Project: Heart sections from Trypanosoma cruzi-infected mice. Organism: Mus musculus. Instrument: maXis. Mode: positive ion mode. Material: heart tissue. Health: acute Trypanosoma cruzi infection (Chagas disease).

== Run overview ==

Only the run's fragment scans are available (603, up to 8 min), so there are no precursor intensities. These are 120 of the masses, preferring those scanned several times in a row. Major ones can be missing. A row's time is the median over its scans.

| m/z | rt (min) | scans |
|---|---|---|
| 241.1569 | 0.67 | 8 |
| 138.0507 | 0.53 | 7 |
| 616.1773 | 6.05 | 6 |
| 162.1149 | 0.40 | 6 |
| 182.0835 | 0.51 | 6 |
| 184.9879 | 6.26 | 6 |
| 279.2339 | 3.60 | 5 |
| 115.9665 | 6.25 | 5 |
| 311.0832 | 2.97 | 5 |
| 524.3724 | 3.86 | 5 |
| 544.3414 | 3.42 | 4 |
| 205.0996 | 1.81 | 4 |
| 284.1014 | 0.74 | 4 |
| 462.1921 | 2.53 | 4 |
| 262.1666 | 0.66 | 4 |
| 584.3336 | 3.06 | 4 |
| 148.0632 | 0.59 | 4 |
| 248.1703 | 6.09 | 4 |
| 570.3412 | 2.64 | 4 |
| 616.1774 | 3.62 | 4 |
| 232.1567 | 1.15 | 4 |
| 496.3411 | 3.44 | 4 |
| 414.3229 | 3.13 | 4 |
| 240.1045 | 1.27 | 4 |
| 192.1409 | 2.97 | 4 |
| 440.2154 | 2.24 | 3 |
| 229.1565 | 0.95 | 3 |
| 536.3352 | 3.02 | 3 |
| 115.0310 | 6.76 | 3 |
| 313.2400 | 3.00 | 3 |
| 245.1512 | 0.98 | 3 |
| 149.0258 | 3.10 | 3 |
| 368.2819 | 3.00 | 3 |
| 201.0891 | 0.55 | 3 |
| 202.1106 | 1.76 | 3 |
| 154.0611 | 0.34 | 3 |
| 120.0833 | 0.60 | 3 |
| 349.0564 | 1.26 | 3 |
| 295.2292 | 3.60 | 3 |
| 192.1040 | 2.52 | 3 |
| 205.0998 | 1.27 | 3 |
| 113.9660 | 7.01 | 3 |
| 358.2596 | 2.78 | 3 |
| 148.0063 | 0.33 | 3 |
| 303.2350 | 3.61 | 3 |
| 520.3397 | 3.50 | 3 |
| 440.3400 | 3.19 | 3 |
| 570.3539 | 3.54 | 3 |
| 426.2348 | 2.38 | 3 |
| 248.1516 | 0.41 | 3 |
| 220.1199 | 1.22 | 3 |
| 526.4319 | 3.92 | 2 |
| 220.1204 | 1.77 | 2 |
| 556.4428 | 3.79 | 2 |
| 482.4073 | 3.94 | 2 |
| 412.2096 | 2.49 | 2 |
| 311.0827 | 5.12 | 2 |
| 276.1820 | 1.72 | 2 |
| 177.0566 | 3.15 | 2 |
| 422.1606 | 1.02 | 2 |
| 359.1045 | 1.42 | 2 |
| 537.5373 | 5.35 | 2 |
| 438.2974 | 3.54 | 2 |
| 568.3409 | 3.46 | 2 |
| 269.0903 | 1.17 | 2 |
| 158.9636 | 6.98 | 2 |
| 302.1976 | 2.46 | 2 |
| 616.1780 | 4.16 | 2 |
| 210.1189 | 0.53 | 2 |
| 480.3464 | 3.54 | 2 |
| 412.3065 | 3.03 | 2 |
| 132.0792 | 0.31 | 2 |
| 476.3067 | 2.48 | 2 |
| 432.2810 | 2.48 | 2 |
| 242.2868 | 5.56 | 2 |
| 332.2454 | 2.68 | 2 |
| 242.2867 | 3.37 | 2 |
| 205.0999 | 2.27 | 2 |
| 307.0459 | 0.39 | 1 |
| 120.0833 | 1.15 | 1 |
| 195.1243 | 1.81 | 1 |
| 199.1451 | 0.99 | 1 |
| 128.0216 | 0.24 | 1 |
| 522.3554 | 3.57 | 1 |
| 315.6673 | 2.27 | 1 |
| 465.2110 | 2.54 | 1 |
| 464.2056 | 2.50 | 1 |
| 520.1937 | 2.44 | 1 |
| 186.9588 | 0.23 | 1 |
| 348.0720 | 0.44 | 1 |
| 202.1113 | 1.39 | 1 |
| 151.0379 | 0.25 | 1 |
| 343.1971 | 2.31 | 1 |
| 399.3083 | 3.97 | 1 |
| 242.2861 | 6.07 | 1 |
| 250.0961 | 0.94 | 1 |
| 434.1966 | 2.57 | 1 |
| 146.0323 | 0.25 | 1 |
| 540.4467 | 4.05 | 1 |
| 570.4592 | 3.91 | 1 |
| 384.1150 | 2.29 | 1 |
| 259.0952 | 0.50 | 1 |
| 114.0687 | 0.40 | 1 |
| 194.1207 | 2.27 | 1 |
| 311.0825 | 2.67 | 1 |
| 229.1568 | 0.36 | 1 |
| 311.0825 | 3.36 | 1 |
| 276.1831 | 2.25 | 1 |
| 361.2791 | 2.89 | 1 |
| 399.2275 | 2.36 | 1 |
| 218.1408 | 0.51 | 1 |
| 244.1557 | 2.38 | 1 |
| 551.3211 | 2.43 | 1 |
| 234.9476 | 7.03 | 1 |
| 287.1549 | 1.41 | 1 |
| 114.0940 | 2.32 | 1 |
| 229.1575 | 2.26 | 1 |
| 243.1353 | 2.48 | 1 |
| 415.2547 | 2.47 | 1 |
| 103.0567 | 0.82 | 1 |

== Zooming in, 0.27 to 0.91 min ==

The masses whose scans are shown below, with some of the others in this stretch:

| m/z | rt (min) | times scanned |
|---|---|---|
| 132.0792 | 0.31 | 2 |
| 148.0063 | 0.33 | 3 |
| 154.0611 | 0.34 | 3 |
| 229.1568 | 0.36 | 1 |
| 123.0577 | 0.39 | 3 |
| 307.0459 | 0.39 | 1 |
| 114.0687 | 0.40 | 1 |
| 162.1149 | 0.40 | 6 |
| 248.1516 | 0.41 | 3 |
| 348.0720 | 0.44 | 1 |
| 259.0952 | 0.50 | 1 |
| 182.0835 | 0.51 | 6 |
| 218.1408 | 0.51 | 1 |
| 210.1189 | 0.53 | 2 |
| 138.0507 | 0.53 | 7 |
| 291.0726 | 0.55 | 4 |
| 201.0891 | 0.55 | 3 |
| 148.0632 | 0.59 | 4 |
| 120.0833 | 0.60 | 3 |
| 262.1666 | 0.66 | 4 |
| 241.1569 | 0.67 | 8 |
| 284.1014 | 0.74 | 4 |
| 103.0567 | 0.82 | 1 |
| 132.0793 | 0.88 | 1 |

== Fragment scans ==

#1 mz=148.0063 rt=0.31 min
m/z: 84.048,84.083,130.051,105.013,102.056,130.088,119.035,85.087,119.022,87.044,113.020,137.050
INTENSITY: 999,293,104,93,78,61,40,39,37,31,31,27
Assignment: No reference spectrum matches. No confident formula.

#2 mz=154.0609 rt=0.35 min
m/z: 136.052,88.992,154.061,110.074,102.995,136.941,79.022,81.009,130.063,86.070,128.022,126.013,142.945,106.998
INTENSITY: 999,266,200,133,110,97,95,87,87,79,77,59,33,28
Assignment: Ion formula probably C6H8N3O2+.
Peaks:
m/z 81.009 C3HN2O+ (loss of C3H7NO)
m/z 136.052 C6H6N3O+ (loss of H2O)
m/z 154.061 C6H8N3O2+ (precursor)
Candidates for C6H7N3O2 [M+H]+, with the chance of each:
3-amino-5-methylpyridazine-4-carboxylic acid, Cc1cnnc(N)c1C(=O)O: 0.08
1,2,3,5-tetrahydropyrrolo[3,4-c]pyrazole-4-carboxylic acid, O=C(O)c1[nH]cc2c1CNN2: 0.07
2,3-dihydro-1H-imidazo[2,1-e]pyrazole-7-carboxylic acid, O=C(O)c1cnn2c1NCC2: 0.04
none of these: 0.81

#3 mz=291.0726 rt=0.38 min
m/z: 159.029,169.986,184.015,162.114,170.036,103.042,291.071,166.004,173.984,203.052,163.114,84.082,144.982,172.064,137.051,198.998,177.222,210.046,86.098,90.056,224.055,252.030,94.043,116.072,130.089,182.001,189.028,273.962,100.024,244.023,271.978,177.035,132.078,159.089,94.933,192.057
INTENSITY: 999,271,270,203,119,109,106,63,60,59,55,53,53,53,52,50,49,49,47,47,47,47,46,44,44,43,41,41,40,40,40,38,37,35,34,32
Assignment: [M+Na]+ of C10H12N4O5; best candidate, uncertain: Inosine, O=c1nc[nH]c2c1ncn2C1OC(CO)C(O)C1O. This scan alone may not settle the call.
Peaks:
m/z 84.082 C5H10N+
m/z 90.056 C3H8NO2+
m/z 203.052 C7H8N4NaO2+ (loss of C3H4O3)
m/z 291.071 C10H12N4NaO5+ (precursor)
Candidates for C10H12N4O5 [M+Na]+, with the chance of each:
Inosine, O=c1nc[nH]c2c1ncn2C1OC(CO)C(O)C1O: 0.66
Allopurinol riboside, OCC1OC(n2ncc3c(O)ncnc32)C(O)C1O: 0.03
none of these: 0.31

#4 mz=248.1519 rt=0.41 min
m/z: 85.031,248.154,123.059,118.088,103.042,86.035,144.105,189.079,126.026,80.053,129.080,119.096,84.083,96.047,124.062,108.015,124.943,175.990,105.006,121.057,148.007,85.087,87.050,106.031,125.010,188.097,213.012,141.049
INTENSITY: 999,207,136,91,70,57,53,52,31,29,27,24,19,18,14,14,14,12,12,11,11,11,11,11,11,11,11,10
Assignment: Ion formula probably C11H22NO5+. This scan alone may not settle the call. Some main peaks are unassigned, so the spectrum may be mixed.

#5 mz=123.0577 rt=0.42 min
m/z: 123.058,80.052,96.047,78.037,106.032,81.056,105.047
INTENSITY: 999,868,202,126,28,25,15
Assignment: Ion formula probably C4H12O2P+. May be an in-source fragment. Some main peaks are unassigned, so the spectrum may be mixed.

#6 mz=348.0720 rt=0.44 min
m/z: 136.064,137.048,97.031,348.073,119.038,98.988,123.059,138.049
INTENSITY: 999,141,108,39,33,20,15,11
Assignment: Likely adenosine 5'-monophosphate, Nc1ncnc2c1ncn2C1OC(COP(=O)(O)O)C(O)C1O (C10H14N5O7P, [M+H]+). Class: Purine nucleotides.
Candidates for C10H14N5O7P [M+H]+, with the chance of each:
adenosine 5'-monophosphate, Nc1ncnc2c1ncn2C1OC(COP(=O)(O)O)C(O)C1O: 0.81
3'-AMP, Nc1ncnc2c1ncn2C1OC(CO)C(OP(=O)(O)O)C1O: 0.03
none of these: 0.16

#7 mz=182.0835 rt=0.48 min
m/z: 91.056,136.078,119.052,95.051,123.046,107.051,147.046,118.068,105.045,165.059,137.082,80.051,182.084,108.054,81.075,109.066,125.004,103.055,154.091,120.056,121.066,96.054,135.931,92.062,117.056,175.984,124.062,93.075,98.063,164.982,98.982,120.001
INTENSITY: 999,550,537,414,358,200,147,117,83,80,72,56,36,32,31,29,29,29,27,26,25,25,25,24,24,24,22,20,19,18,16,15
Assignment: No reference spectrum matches. Formula candidates: C6H16NO3S+ 0.17. Neutral losses: H2O + NH3 to 147.046, CH2O2 to 136.078, CH2O2 + H2O to 118.068, C2H5NO2 to 107.051. Low-mass fragments fit 80.051 C5H6N+.

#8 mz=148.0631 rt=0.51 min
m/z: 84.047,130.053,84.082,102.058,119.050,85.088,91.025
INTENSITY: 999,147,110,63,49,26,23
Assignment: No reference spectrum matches. No confident formula. Neutral losses: H2O to 130.053, CH2O2 + H2O to 84.047. Low-mass fragments fit 84.082 C5H10N+.

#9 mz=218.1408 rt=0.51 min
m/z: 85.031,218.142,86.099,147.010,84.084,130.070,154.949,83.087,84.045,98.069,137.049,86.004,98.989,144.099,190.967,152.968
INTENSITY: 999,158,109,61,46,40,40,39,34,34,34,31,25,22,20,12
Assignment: Composition C10H20NO4+; not identified further. This scan alone may not settle the call. Some main peaks are unassigned, so the spectrum may be mixed.

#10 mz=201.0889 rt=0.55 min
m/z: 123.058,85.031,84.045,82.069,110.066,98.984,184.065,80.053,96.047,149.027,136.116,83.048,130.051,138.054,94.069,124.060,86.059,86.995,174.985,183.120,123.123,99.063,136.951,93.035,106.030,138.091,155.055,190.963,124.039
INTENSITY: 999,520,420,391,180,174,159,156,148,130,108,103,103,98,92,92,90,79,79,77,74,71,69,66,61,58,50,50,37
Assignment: Ion formula probably C8H13N2O4+. This scan alone may not settle the call. Some main peaks are unassigned, so the spectrum may be mixed.

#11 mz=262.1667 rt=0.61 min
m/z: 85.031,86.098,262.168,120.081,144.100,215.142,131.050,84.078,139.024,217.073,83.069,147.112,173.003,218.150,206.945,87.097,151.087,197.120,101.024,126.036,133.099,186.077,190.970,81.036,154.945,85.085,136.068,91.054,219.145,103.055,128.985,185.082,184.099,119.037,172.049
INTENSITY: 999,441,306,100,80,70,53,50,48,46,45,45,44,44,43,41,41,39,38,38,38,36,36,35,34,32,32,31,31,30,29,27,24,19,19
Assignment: Composition C12H24NO5+; not identified further. This scan alone may not settle the call. Some main peaks are unassigned, so the spectrum may be mixed.

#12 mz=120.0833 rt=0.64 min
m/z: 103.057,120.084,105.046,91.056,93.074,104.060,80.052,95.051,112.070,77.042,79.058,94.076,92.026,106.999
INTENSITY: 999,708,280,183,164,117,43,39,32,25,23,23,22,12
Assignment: Ion formula probably C5H14NS+. This spectrum alone may not be enough to confirm it.
Peaks:
m/z 91.056 C4H11S+ (loss of CH3N)
m/z 103.057 C5H11S+ (loss of NH3)
m/z 120.084 C5H14NS+ (precursor)

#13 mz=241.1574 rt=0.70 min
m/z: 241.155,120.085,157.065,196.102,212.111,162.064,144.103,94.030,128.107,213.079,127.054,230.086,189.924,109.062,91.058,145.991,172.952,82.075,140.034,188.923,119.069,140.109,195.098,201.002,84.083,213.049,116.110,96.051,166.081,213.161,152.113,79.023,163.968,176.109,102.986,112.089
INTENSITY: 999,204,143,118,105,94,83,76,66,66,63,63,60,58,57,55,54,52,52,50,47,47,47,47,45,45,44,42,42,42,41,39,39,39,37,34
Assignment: Ion formula probably C12H21N2O3+. This scan alone may not settle the call.

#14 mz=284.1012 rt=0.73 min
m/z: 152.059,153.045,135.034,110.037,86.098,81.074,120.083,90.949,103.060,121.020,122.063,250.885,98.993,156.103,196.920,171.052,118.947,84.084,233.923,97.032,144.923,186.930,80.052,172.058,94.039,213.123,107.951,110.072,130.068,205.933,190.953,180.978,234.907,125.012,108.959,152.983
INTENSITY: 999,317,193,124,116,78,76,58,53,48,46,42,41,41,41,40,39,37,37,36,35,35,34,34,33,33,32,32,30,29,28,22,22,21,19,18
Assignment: [M+H]+ of C10H13N5O5; a weak lead is Guanosine, Nc1nc2c(ncn2C2OC(CO)C(O)C2O)c(=O)[nH]1 or something close to it. This scan alone may not settle the call.
Peaks:
m/z 156.103 C8H14NO2+
Candidates for C10H13N5O5 [M+H]+, with the chance of each:
Guanosine, Nc1nc2c(ncn2C2OC(CO)C(O)C2O)c(=O)[nH]1: 0.25
7-beta-Ribofuranosylguanine, Nc1nc2ncn(C3OC(CO)C(O)C3O)c2c(=O)[nH]1: 0.04
none of these: 0.71

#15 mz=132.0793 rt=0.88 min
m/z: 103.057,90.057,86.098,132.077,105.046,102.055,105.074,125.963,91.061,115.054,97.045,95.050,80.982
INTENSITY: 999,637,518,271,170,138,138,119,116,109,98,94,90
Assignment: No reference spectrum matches. No confident formula. Neutral losses: NH3 to 115.054.

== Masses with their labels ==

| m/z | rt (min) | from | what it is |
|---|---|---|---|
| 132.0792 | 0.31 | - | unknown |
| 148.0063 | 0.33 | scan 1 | unknown |
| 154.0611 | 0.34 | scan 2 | tentatively C6H8N3O2+ |
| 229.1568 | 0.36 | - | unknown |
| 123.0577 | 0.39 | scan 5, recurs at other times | tentatively C4H12O2P+ (the spectrum may be mixed) (perhaps background, or a peak's tail) |
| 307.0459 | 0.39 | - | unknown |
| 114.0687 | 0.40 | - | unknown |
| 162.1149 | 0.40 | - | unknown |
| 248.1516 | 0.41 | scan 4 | tentatively C11H22NO5+ (the spectrum may be mixed) |
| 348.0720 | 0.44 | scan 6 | likely adenosine 5'-monophosphate, C10H14N5O7P [M+H]+ |
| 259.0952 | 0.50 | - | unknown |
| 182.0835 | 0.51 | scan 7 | unknown |
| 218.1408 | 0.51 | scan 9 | probably C10H20NO4+ (the spectrum may be mixed) |
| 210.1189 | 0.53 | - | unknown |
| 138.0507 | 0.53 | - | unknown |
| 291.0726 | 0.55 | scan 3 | tentatively Inosine, C10H12N4O5 [M+Na]+ |
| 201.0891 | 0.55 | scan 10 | tentatively C8H13N2O4+ (the spectrum may be mixed) |
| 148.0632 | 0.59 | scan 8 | unknown |
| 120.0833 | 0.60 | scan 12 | tentatively C5H14NS+ |
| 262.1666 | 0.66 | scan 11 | probably C12H24NO5+ (the spectrum may be mixed) |
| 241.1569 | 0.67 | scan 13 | tentatively C12H21N2O3+ |
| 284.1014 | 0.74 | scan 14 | tentatively Guanosine or an isomer, C10H13N5O5 [M+H]+ |
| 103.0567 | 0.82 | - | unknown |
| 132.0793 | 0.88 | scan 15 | unknown |